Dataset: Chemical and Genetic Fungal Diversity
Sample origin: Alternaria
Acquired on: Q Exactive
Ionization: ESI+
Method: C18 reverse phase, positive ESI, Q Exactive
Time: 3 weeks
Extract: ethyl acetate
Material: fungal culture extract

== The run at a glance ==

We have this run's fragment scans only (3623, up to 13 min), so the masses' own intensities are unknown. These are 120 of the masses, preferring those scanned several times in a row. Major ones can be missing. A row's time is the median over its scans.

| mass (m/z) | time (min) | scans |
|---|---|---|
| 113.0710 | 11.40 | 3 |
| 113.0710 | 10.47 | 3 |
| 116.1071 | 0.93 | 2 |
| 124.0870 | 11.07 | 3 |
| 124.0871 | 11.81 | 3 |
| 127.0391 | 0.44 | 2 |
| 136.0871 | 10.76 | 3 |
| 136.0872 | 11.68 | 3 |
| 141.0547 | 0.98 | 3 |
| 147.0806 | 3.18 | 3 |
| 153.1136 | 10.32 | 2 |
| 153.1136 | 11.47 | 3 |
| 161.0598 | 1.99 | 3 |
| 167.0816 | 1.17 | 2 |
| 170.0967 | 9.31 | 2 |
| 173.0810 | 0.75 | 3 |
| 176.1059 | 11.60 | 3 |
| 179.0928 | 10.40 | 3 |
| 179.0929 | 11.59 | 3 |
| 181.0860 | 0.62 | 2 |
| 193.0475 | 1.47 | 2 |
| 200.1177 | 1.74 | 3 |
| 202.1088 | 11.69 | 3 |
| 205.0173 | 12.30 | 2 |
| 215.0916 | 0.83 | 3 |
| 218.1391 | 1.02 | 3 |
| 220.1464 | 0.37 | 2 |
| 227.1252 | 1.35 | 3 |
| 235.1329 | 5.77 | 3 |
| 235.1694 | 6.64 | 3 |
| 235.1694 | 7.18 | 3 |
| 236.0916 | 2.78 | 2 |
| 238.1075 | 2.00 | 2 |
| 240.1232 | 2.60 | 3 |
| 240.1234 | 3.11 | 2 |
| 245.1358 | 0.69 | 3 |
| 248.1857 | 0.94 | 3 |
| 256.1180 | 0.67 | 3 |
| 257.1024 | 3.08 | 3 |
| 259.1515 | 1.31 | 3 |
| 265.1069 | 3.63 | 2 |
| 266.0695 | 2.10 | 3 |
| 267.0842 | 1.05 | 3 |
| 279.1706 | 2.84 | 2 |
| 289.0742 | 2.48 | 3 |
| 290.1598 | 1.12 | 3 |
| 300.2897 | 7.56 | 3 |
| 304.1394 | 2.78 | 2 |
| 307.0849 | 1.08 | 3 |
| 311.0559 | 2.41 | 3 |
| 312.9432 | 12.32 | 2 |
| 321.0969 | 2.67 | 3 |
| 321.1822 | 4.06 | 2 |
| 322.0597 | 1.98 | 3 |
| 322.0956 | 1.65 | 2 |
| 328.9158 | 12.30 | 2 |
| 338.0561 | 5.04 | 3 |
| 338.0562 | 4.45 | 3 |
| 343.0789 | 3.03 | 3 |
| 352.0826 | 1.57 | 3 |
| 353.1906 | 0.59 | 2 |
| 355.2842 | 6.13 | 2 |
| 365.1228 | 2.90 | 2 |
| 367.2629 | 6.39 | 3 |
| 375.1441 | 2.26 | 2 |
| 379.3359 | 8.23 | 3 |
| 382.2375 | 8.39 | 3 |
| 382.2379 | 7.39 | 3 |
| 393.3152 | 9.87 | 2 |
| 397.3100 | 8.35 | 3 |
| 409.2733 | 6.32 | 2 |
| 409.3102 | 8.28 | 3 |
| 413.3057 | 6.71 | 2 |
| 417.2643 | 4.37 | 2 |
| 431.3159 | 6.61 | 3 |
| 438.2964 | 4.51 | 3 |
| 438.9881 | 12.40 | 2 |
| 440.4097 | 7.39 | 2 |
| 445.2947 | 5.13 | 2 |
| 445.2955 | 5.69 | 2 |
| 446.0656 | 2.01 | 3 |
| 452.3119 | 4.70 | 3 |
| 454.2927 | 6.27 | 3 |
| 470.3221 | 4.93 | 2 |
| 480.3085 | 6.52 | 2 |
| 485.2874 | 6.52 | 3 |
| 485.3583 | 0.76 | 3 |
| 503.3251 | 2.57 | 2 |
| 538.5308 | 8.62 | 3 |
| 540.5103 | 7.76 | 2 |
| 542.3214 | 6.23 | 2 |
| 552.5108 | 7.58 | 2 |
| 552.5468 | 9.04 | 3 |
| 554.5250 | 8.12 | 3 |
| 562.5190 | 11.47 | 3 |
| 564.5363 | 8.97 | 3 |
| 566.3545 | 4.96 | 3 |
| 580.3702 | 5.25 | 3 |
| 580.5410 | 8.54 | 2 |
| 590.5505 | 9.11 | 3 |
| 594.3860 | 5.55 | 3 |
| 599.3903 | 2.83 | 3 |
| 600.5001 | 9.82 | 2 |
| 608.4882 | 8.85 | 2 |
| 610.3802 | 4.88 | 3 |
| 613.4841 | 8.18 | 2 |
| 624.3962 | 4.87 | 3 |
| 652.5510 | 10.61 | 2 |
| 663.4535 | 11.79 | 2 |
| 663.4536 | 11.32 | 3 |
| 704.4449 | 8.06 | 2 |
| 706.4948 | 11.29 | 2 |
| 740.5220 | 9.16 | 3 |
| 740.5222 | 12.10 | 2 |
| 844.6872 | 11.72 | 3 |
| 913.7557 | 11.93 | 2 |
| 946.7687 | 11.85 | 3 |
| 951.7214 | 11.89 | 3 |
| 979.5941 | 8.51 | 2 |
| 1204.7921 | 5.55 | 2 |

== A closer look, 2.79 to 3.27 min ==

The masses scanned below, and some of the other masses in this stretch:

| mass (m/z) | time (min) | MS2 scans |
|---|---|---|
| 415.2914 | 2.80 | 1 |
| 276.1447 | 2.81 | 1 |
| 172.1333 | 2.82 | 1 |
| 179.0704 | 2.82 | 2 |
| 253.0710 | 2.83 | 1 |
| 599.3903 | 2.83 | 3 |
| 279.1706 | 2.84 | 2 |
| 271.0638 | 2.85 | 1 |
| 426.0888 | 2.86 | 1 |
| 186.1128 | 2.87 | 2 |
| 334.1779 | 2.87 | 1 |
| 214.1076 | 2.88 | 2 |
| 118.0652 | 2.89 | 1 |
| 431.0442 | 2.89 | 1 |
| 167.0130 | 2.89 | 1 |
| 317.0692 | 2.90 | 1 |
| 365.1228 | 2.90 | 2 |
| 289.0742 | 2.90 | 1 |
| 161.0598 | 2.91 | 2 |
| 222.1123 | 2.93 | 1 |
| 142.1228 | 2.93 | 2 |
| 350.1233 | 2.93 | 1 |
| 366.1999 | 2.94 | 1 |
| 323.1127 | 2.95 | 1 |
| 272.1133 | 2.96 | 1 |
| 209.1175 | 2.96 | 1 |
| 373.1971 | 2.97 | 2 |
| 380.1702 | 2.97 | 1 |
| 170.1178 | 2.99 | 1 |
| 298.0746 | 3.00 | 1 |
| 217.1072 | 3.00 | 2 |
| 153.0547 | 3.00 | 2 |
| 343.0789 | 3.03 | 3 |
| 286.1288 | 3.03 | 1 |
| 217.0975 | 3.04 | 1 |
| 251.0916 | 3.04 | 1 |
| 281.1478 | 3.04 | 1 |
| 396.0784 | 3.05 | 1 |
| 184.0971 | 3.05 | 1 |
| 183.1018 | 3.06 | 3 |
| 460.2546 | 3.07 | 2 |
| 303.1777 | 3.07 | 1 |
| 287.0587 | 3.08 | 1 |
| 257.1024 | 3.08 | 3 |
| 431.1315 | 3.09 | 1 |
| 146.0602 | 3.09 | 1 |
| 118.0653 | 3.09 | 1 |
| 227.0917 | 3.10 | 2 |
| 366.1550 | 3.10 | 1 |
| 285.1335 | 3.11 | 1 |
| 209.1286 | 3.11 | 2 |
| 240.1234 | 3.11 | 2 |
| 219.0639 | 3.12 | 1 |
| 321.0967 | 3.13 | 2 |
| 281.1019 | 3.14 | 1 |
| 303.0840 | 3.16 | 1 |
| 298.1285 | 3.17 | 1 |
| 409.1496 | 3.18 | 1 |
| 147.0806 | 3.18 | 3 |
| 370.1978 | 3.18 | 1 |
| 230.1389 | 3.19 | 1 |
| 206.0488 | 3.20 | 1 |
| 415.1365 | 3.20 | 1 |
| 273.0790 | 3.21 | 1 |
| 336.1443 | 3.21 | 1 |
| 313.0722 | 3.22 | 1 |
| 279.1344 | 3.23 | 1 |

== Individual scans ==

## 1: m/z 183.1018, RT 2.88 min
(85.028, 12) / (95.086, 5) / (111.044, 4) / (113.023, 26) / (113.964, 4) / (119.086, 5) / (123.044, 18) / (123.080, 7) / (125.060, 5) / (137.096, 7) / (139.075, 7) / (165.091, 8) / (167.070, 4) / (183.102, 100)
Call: Ion formula C10H15O3+; adduct and structure open. Confidence 1.00.
Fragment ions: 85.028: C4H5O2+ (C6H10O lost); 95.086: C7H11+ (C3H4O3 lost); 111.044: C6H7O2+ (C4H8O lost); 113.023: C5H5O3+ (C5H10 lost); 119.086: C9H11+ (CH2O2 + H2O lost); 123.044: C7H7O2+ (C3H8O lost); 123.080: C8H11O+ (C2H4O2 lost); 125.060: C7H9O2+ (C3H6O lost); 137.096: C9H13O+ (CH2O2 lost); 139.075: C8H11O2+ (C2H4O lost); 165.091: C10H13O2+ (H2O lost); 167.070: C9H11O3+ (CH4 lost); 183.102: C10H15O3+ precursor

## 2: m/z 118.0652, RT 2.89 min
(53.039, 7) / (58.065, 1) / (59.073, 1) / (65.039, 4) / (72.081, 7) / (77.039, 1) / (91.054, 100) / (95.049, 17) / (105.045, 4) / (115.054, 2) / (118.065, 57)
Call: Ion formula C8H8N+; adduct and structure open. Confidence 1.00.
Fragment ions: 53.039: C4H5+ (C4H3N lost); 91.054: C7H7+ (HCN lost); 118.065: C8H8N+ precursor

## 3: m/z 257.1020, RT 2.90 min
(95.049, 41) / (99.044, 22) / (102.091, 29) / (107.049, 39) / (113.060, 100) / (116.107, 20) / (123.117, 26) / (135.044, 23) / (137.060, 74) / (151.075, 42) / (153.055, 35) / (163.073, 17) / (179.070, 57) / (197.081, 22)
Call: C12H17O6+; most likely C12H16O6 as [M+H]+. No structure assigned. Confidence 0.93.
Fragment ions: 95.049: C6H7O+; 99.044: C5H7O2+; 107.049: C7H7O+; 113.060: C6H9O2+; 123.117: C9H15+; 135.044: C8H7O2+; 137.060: C8H9O2+; 151.075: C9H11O2+; 153.055: C8H9O3+; 179.070: C10H11O3+ (C2H6O3 lost); 197.081: C10H13O4+ (C2H4O2 lost)

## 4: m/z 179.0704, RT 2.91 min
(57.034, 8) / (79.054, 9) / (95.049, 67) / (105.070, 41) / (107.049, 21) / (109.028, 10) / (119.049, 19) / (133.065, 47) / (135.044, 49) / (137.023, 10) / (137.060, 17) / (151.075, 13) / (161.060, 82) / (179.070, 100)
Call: Ion formula C10H11O3+; adduct and structure open. Confidence 1.00.
Fragment ions: 57.034: C3H5O+; 79.054: C6H7+; 95.049: C6H7O+ (C4H4O2 lost); 105.070: C8H9+ (C2H2O3 lost); 107.049: C7H7O+ (C3H4O2 lost); 109.028: C6H5O2+ (C4H6O lost); 119.049: C8H7O+ (C2H4O2 lost); 133.065: C9H9O+ (CH2O2 lost); 135.044: C8H7O2+ (C2H4O lost); 137.023: C7H5O3+ (C3H6 lost); 137.060: C8H9O2+ (C2H2O lost); 151.075: C9H11O2+ (CO lost); 161.060: C10H9O2+ (H2O lost); 179.070: C10H11O3+ precursor

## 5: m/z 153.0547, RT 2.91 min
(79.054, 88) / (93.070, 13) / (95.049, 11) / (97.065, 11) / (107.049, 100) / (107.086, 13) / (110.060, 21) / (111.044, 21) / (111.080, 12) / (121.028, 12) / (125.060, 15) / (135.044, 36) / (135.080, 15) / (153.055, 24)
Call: Ion formula C8H9O3+; adduct and structure open. Confidence 1.00.
Fragment ions: 79.054: C6H7+ (C2H2O3 lost); 95.049: C6H7O+ (C2H2O2 lost); 97.065: C6H9O+ (C2O2 lost); 107.049: C7H7O+ (CH2O2 lost); 111.044: C6H7O2+ (C2H2O lost); 121.028: C7H5O2+ (CH4O lost); 125.060: C7H9O2+ (CO lost); 135.044: C8H7O2+ (H2O lost); 153.055: C8H9O3+ precursor

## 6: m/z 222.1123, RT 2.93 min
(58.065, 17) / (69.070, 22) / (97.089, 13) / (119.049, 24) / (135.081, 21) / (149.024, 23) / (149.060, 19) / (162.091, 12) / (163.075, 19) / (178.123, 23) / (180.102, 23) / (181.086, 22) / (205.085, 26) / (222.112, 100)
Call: Ion formula C12H16NO3+; adduct and structure open. Confidence 1.00.
Fragment ions: 69.070: C5H9+; 119.049: C8H7O+; 135.081: C9H11O+ (C3H5NO2 lost); 149.024: C8H5O3+ (C4H11N lost); 149.060: C9H9O2+ (C3H7NO lost); 162.091: C10H12NO+ (C2H4O2 lost); 163.075: C10H11O2+ (C2H5NO lost); 178.123: C11H16NO+ (CO2 lost); 180.102: C10H14NO2+ (C2H2O lost); 181.086: C10H13O3+ (C2H3N lost); 205.085: C12H13O3+ (NH3 lost); 222.112: C12H16NO3+ precursor

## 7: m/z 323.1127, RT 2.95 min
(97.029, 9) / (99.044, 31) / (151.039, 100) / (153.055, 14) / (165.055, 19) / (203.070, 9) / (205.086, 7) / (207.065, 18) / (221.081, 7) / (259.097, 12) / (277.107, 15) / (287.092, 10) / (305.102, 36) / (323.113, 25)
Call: Ion formula C16H19O7+; adduct and structure open. Confidence 1.00.
Fragment ions: 97.029: C5H5O2+; 99.044: C5H7O2+; 151.039: C8H7O3+; 153.055: C8H9O3+; 165.055: C9H9O3+; 203.070: C12H11O3+; 205.086: C12H13O3+; 207.065: C11H11O4+; 221.081: C12H13O4+; 259.097: C15H15O4+ (CH2O2 + H2O lost); 277.107: C15H17O5+ (CH2O2 lost); 287.092: C16H15O5+ (2 H2O lost); 305.102: C16H17O6+ (H2O lost); 323.113: C16H19O7+ precursor

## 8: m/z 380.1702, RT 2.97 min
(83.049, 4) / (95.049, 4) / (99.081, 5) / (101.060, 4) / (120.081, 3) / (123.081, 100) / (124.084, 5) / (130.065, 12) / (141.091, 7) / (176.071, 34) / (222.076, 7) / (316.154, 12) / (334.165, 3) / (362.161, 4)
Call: C19H26NO7+; most likely C19H25NO7 as [M+H]+. No structure assigned. Confidence 0.92.
Fragment ions: 95.049: C6H7O+; 99.081: C6H11O+; 101.060: C5H9O2+; 123.081: C8H11O+; 130.065: C9H8N+; 141.091: C8H13O2+; 176.071: C10H10NO2+; 222.076: C11H12NO4+; 316.154: C18H22NO4+ (CH2O2 + H2O lost)

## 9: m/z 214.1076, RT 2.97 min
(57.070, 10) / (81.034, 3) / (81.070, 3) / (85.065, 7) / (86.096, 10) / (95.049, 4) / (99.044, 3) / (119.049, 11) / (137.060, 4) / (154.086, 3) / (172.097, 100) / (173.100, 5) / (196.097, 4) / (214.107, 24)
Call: Ion formula C10H16NO4+; adduct and structure open. Confidence 1.00.
Fragment ions: 57.070: C4H9+; 85.065: C5H9O+; 119.049: C8H7O+; 137.060: C8H9O2+ (C2H7NO2 lost); 172.097: C8H14NO3+ (C2H2O lost); 196.097: C10H14NO3+ (H2O lost); 214.107: C10H16NO4+ precursor

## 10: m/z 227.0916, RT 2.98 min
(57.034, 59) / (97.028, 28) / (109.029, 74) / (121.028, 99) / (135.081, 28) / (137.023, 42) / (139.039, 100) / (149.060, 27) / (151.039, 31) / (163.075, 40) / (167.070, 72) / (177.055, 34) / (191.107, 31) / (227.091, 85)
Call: C11H15O5+; most likely C11H14O5 as [M+H]+. No structure assigned. Confidence 0.83.
Candidates for C11H14O5 [M+H]+, with the chance of each: Sarracenin, COC(=O)C1=COC2OC3CC1C2C(C)O3: 0.20; COC(=O)C1=COC2OC3OC(C)CC2C13: 0.06; (2'-oxodelitpyrone A, CCC(=O)C(O)c1c(OC)cc(=O)oc1C: 0.03; something else: 0.71
Fragment ions: 57.034: C3H5O+; 97.028: C5H5O2+; 109.029: C6H5O2+; 121.028: C7H5O2+; 135.081: C9H11O+ (C2H4O4 lost); 137.023: C7H5O3+ (C4H10O2 lost); 139.039: C7H7O3+ (C4H8O2 lost); 149.060: C9H9O2+ (C2H6O3 lost); 151.039: C8H7O3+ (C3H8O2 lost); 163.075: C10H11O2+ (CH2O2 + H2O lost); 167.070: C9H11O3+ (C2H4O2 lost); 177.055: C10H9O3+; 227.091: C11H15O5+ precursor

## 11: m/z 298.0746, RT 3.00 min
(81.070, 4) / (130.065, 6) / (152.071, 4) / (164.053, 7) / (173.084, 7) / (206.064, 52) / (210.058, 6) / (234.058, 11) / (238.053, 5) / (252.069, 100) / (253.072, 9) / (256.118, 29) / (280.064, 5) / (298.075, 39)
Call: C13H16NO5S+; most likely C13H15NO5S as [M+H]+. No structure assigned. Confidence 0.88.
Fragment ions: 130.065: C9H8N+; 152.071: C8H10NO2+; 164.053: C9H10NS+; 206.064: C11H12NOS+ (C2H4O4 lost); 210.058: C10H12NO2S+ (C3H4O3 lost); 234.058: C12H12NO2S+ (CH2O2 + H2O lost); 238.053: C11H12NO3S+ (C2H4O2 lost); 252.069: C12H14NO3S+ (CH2O2 lost); 280.064: C13H14NO4S+ (H2O lost); 298.075: C13H16NO5S+ precursor

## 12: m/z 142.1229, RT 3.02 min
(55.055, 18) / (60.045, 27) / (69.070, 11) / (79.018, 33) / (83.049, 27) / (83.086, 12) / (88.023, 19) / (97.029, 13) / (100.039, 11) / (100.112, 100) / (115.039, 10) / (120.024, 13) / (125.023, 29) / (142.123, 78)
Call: C8H16NO+; most likely C8H15NO as [M+H]+. No structure assigned. Confidence 0.79.
Fragment ions: 55.055: C4H7+ (C4H9NO lost); 60.045: C2H6NO+ (C6H10 lost); 69.070: C5H9+ (C3H7NO lost); 83.049: C5H7O+ (C3H9N lost); 83.086: C6H11+ (C2H5NO lost); 100.112: C6H14N+ (C2H2O lost); 142.123: C8H16NO+ precursor

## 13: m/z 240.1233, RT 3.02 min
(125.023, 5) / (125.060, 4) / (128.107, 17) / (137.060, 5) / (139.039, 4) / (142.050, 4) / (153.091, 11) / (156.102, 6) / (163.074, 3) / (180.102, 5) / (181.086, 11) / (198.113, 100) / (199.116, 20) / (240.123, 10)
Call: C12H18NO4+; most likely C12H17NO4 as [M+H]+. No structure assigned. Confidence 0.94.
Fragment ions: 125.023: C6H5O3+; 128.107: C7H14NO+; 137.060: C8H9O2+; 142.050: C6H8NO3+ (C6H10O lost); 153.091: C9H13O2+ (C3H5NO2 lost); 156.102: C8H14NO2+ (C4H4O2 lost); 180.102: C10H14NO2+ (C2H4O2 lost); 181.086: C10H13O3+ (C2H5NO lost); 198.113: C10H16NO3+ (C2H2O lost); 240.123: C12H18NO4+ precursor

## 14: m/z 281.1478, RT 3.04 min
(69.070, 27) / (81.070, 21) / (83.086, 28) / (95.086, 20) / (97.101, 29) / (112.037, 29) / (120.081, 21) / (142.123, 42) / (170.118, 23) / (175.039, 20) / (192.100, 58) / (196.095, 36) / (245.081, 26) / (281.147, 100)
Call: Small ions: 170.118 C9H16NO2+, 142.123 C8H16NO+, 120.081 C8H10N+, 97.101 C7H13+, 95.086 C7H11+, 83.086 C6H11+, 81.070 C6H9+, 69.070 C5H9+. No confident formula. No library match.

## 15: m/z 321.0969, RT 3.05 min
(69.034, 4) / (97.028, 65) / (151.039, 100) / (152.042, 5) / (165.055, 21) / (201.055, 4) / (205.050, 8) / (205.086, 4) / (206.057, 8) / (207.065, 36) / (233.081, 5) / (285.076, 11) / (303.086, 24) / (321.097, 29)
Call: Ion formula C16H17O7+; adduct and structure open. Confidence 0.99.
Fragment ions: 97.028: C5H5O2+; 151.039: C8H7O3+; 165.055: C9H9O3+; 205.050: C11H9O4+; 207.065: C11H11O4+; 233.081: C13H13O4+ (C3H4O3 lost); 285.076: C16H13O5+ (2 H2O lost); 303.086: C16H15O6+ (H2O lost); 321.097: C16H17O7+ precursor

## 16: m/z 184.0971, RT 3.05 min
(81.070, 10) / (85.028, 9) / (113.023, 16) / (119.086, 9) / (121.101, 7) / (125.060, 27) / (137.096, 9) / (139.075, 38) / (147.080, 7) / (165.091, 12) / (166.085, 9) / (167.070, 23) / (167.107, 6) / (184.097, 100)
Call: Ion formula C9H14NO3+; adduct and structure open. Confidence 1.00.
Fragment ions: 81.070: C6H9+; 85.028: C4H5O2+ (C5H9NO lost); 113.023: C5H5O3+ (C4H9N lost); 125.060: C7H9O2+ (C2H5NO lost); 139.075: C8H11O2+ (CH3NO lost); 167.070: C9H11O3+ (NH3 lost); 184.097: C9H14NO3+ precursor

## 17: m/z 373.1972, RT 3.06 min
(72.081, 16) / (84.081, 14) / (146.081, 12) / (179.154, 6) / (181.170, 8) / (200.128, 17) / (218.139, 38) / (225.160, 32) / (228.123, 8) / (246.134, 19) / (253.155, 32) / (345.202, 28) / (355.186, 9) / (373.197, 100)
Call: C17H29N2O7+; most likely C17H28N2O7 as [M+H]+. No structure assigned. Confidence 0.85.
Fragment ions: 72.081: C4H10N+; 84.081: C5H10N+; 146.081: C6H12NO3+; 179.154: C11H19N2+; 181.170: C11H21N2+; 200.128: C10H18NO3+; 218.139: C10H20NO4+; 225.160: C12H21N2O2+; 228.123: C11H18NO4+; 246.134: C11H20NO5+; 253.155: C13H21N2O3+; 345.202: C16H29N2O6+ (CO lost); 355.186: C17H27N2O6+ (H2O lost); 373.197: C17H29N2O7+ precursor

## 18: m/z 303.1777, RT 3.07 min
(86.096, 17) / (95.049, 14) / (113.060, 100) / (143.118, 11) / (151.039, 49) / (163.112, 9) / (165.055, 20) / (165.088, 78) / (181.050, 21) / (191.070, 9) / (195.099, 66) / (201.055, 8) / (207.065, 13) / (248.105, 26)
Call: Best ion formula, uncertain: C11H23N6O4+. Confidence 0.77.
Fragment ions: 86.096: C5H12N+; 95.049: C6H7O+; 113.060: C6H9O2+; 143.118: C7H15N2O+; 165.088: C6H9N6+

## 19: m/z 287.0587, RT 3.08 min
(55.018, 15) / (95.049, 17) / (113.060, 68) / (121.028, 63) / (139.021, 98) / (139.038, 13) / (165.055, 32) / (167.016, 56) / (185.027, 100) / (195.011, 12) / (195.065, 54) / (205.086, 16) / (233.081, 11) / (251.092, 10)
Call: Best ion formula, uncertain: C12H15O6S+. Confidence 0.83.
Fragment ions: 55.018: C3H3O+; 95.049: C6H7O+; 113.060: C6H9O2+; 121.028: C7H5O2+; 139.021: C7H7OS+; 165.055: C9H9O3+; 167.016: C8H7O2S+; 185.027: C8H9O3S+; 195.011: C9H7O3S+ (C3H8O3 lost); 195.065: C10H11O4+ (C2H4O2S lost); 205.086: C12H13O3+ (H2O3S lost)

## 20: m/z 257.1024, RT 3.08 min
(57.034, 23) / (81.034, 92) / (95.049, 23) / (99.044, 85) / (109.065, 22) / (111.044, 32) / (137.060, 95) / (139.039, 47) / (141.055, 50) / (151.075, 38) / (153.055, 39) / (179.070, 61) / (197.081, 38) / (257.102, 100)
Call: Ion formula C12H17O6+; adduct and structure open. Confidence 0.93.
Fragment ions: 57.034: C3H5O+; 81.034: C5H5O+; 95.049: C6H7O+; 99.044: C5H7O2+; 109.065: C7H9O+; 111.044: C6H7O2+; 137.060: C8H9O2+; 139.039: C7H7O3+; 141.055: C7H9O3+; 151.075: C9H11O2+; 153.055: C8H9O3+; 179.070: C10H11O3+ (C2H6O3 lost); 197.081: C10H13O4+ (C2H4O2 lost); 257.102: C12H17O6+ precursor

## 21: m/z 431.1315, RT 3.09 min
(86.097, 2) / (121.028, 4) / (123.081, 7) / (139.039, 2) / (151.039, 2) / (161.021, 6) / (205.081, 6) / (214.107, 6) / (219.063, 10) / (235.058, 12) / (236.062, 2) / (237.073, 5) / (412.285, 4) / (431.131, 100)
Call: Small ions: 139.039 C7H7O3+, 123.081 C8H11O+, 86.097 C5H12N+. No confident formula. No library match.

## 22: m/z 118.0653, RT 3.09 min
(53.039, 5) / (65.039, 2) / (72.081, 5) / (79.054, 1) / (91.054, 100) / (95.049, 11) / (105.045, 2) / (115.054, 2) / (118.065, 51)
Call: Ion formula C8H8N+; adduct and structure open. Confidence 1.00.
Fragment ions: 53.039: C4H5+ (C4H3N lost); 91.054: C7H7+ (HCN lost); 118.065: C8H8N+ precursor

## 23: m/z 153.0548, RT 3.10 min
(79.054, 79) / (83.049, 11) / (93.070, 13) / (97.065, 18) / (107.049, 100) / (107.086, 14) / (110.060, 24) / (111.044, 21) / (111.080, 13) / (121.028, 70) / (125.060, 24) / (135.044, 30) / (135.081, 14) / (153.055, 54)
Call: Ion formula C8H9O3+; adduct and structure open. May be an in-source fragment. Confidence 1.00.
Fragment ions: 79.054: C6H7+ (C2H2O3 lost); 83.049: C5H7O+ (C3H2O2 lost); 97.065: C6H9O+ (C2O2 lost); 107.049: C7H7O+ (CH2O2 lost); 111.044: C6H7O2+ (C2H2O lost); 121.028: C7H5O2+ (CH4O lost); 125.060: C7H9O2+ (CO lost); 135.044: C8H7O2+ (H2O lost); 153.055: C8H9O3+ precursor

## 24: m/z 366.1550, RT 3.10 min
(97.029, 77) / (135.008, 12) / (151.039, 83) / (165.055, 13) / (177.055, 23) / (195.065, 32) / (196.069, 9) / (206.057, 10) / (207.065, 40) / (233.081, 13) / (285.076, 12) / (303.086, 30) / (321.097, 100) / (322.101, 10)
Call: C18H24NO7+; most likely C18H20O7 as [M+NH4]+. No structure assigned. Confidence 0.98.
Fragment ions: 97.029: C5H5O2+; 151.039: C8H7O3+; 165.055: C9H9O3+; 177.055: C10H9O3+; 195.065: C10H11O4+; 207.065: C11H11O4+; 233.081: C13H13O4+; 285.076: C16H13O5+; 303.086: C16H15O6+; 321.097: C16H17O7+ (C2H7N lost)

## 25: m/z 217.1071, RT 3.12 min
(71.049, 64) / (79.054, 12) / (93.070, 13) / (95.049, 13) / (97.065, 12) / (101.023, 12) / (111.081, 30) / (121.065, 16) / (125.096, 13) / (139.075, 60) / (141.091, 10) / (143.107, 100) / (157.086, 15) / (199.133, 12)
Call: Ion formula C10H17O5+; adduct and structure open. This ion alone may not settle the call. Confidence 0.96.
Fragment ions: 71.049: C4H7O+; 79.054: C6H7+; 93.070: C7H9+; 95.049: C6H7O+; 97.065: C6H9O+; 101.023: C4H5O3+; 111.081: C7H11O+; 121.065: C8H9O+; 125.096: C8H13O+ (C2H4O4 lost); 139.075: C8H11O2+ (C2H6O3 lost); 141.091: C8H13O2+ (C2H4O3 lost); 143.107: C8H15O2+ (C2H2O3 lost); 157.086: C8H13O3+ (C2H4O2 lost)

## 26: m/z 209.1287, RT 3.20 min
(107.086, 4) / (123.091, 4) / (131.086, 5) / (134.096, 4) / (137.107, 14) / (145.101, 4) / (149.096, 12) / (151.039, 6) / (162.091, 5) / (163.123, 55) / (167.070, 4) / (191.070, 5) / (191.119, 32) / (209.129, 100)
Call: Ion formula C11H17N2O2+; adduct and structure open. Confidence 0.98.
Fragment ions: 107.086: C8H11+; 123.091: C7H11N2+ (C4H6O2 lost); 131.086: C10H11+ (CH6N2O2 lost); 134.096: C9H12N+ (C2H5NO2 lost); 137.107: C8H13N2+ (C3H4O2 lost); 149.096: C10H13O+ (CH4N2O lost); 162.091: C10H12NO+ (CH5NO lost); 163.123: C10H15N2+ (CH2O2 lost); 209.129: C11H17N2O2+ precursor

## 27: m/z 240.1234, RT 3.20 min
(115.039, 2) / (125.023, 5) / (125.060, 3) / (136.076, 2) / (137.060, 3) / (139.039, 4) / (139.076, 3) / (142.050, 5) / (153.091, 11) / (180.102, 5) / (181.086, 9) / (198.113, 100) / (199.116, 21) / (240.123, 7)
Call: C12H18NO4+; most likely C12H17NO4 as [M+H]+. No structure assigned. Confidence 0.96.
Fragment ions: 125.023: C6H5O3+; 142.050: C6H8NO3+ (C6H10O lost); 153.091: C9H13O2+ (C3H5NO2 lost); 180.102: C10H14NO2+ (C2H4O2 lost); 181.086: C10H13O3+ (C2H5NO lost); 198.113: C10H16NO3+ (C2H2O lost); 240.123: C12H18NO4+ precursor

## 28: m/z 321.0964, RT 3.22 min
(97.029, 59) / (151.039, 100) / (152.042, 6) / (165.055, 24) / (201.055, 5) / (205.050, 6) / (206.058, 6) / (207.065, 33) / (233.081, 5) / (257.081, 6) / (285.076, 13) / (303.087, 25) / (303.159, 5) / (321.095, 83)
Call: Ion formula C16H17O7+; adduct and structure open. Confidence 0.99.
Fragment ions: 97.029: C5H5O2+; 151.039: C8H7O3+; 165.055: C9H9O3+; 201.055: C12H9O3+; 205.050: C11H9O4+; 207.065: C11H11O4+; 233.081: C13H13O4+ (C3H4O3 lost); 257.081: C15H13O4+ (CH2O2 + H2O lost); 285.076: C16H13O5+ (2 H2O lost); 303.087: C16H15O6+ (H2O lost); 321.095: C16H17O7+ precursor

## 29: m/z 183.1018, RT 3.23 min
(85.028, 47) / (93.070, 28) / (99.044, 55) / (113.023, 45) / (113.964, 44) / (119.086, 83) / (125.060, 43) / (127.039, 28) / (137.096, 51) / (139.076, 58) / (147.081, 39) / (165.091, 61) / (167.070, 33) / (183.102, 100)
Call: Ion formula C10H15O3+; adduct and structure open. Confidence 1.00.
Fragment ions: 85.028: C4H5O2+ (C6H10O lost); 93.070: C7H9+ (C3H6O3 lost); 99.044: C5H7O2+ (C5H8O lost); 113.023: C5H5O3+ (C5H10 lost); 119.086: C9H11+ (CH2O2 + H2O lost); 125.060: C7H9O2+ (C3H6O lost); 127.039: C6H7O3+ (C4H8 lost); 137.096: C9H13O+ (CH2O2 lost); 139.076: C8H11O2+ (C2H4O lost); 147.081: C10H11O+ (2 H2O lost); 165.091: C10H13O2+ (H2O lost); 167.070: C9H11O3+ (CH4 lost); 183.102: C10H15O3+ precursor

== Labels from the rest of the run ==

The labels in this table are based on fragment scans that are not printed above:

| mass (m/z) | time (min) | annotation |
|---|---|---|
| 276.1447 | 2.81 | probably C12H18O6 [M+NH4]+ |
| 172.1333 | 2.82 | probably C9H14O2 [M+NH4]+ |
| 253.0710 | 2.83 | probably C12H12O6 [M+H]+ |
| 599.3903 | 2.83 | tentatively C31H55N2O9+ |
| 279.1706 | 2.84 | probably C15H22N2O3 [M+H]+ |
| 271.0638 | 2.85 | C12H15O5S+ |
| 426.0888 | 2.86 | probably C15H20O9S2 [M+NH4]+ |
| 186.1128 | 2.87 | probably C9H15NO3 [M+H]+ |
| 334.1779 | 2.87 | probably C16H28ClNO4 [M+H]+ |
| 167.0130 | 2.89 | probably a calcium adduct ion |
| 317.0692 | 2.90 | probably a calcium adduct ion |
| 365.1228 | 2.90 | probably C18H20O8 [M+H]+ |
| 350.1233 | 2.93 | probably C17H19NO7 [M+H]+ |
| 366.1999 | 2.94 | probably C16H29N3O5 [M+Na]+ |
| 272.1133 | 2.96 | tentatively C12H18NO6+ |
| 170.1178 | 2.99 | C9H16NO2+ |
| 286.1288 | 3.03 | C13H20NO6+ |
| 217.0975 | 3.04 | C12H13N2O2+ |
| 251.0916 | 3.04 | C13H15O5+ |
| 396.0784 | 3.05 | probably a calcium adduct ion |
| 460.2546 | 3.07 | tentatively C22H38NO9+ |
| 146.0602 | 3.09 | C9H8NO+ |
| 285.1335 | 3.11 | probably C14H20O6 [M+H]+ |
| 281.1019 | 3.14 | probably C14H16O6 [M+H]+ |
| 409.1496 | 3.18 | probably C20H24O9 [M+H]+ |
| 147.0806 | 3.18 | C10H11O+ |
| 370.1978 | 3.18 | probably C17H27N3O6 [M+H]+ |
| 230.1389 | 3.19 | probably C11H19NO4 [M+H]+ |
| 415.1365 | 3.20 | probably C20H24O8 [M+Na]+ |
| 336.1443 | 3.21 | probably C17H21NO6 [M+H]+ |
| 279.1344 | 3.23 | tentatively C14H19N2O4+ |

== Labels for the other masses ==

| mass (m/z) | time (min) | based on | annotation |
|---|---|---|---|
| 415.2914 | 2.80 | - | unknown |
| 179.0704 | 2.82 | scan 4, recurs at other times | C10H11O3+ (perhaps background, or a peak's tail) |
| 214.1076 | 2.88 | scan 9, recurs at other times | C10H16NO4+ (perhaps background, or a peak's tail) |
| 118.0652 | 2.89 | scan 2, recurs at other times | C8H8N+ (perhaps background, or a peak's tail) |
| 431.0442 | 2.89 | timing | probably [M+Na]+ of the molecule that gives 426.0888 (C15H20O9S2) |
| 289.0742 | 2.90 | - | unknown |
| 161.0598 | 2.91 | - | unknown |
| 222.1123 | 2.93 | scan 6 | C12H16NO3+ |
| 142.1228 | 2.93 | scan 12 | probably C8H15NO [M+H]+ |
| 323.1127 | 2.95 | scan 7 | C16H19O7+ |
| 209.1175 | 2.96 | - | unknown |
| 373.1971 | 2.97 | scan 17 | probably C17H28N2O7 [M+H]+ |
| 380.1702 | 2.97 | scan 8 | probably C19H25NO7 [M+H]+ |
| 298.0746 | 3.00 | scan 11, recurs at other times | probably C13H15NO5S [M+H]+ (perhaps background, or a peak's tail) |
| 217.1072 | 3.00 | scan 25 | probably C10H17O5+ |
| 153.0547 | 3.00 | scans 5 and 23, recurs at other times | C8H9O3+ (perhaps background, or a peak's tail) |
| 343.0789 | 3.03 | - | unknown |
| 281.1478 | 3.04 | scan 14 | unknown |
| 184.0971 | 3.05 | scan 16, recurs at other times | C9H14NO3+ (perhaps background, or a peak's tail) |
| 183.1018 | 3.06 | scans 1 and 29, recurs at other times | C10H15O3+ (perhaps background, or a peak's tail) |
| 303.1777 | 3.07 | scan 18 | tentatively C11H23N6O4+ |
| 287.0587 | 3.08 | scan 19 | tentatively C12H15O6S+ |
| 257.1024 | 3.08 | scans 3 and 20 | probably C12H16O6 [M+H]+ |
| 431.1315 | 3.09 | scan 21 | unknown |
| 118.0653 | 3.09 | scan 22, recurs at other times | C8H8N+ (perhaps background, or a peak's tail) |
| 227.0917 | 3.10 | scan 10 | probably C11H14O5 [M+H]+ |
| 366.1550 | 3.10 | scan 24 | probably C18H20O7 [M+NH4]+ |
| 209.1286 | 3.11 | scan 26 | C11H17N2O2+ |
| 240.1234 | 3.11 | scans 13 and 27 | probably C12H17NO4 [M+H]+ |
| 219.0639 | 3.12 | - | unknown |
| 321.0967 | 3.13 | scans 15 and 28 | C16H17O7+ |
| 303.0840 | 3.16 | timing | probably [M+Na]+ of the molecule that gives 281.1019 (C14H16O6) |
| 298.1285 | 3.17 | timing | probably [M+NH4]+ of the molecule that gives 281.1019 (C14H16O6) |
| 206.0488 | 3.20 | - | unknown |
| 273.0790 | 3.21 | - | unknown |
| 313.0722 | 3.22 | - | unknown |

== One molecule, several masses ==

- At 2.86 min, 2 masses probably come from one molecule, C15H20O9S2: 426.0888 [M+NH4]+ and 431.0442 [M+Na]+.
- At 3.14 min, 3 masses probably come from one molecule, C14H16O6: 281.1019 [M+H]+, 303.0840 [M+Na]+ and 298.1285 [M+NH4]+.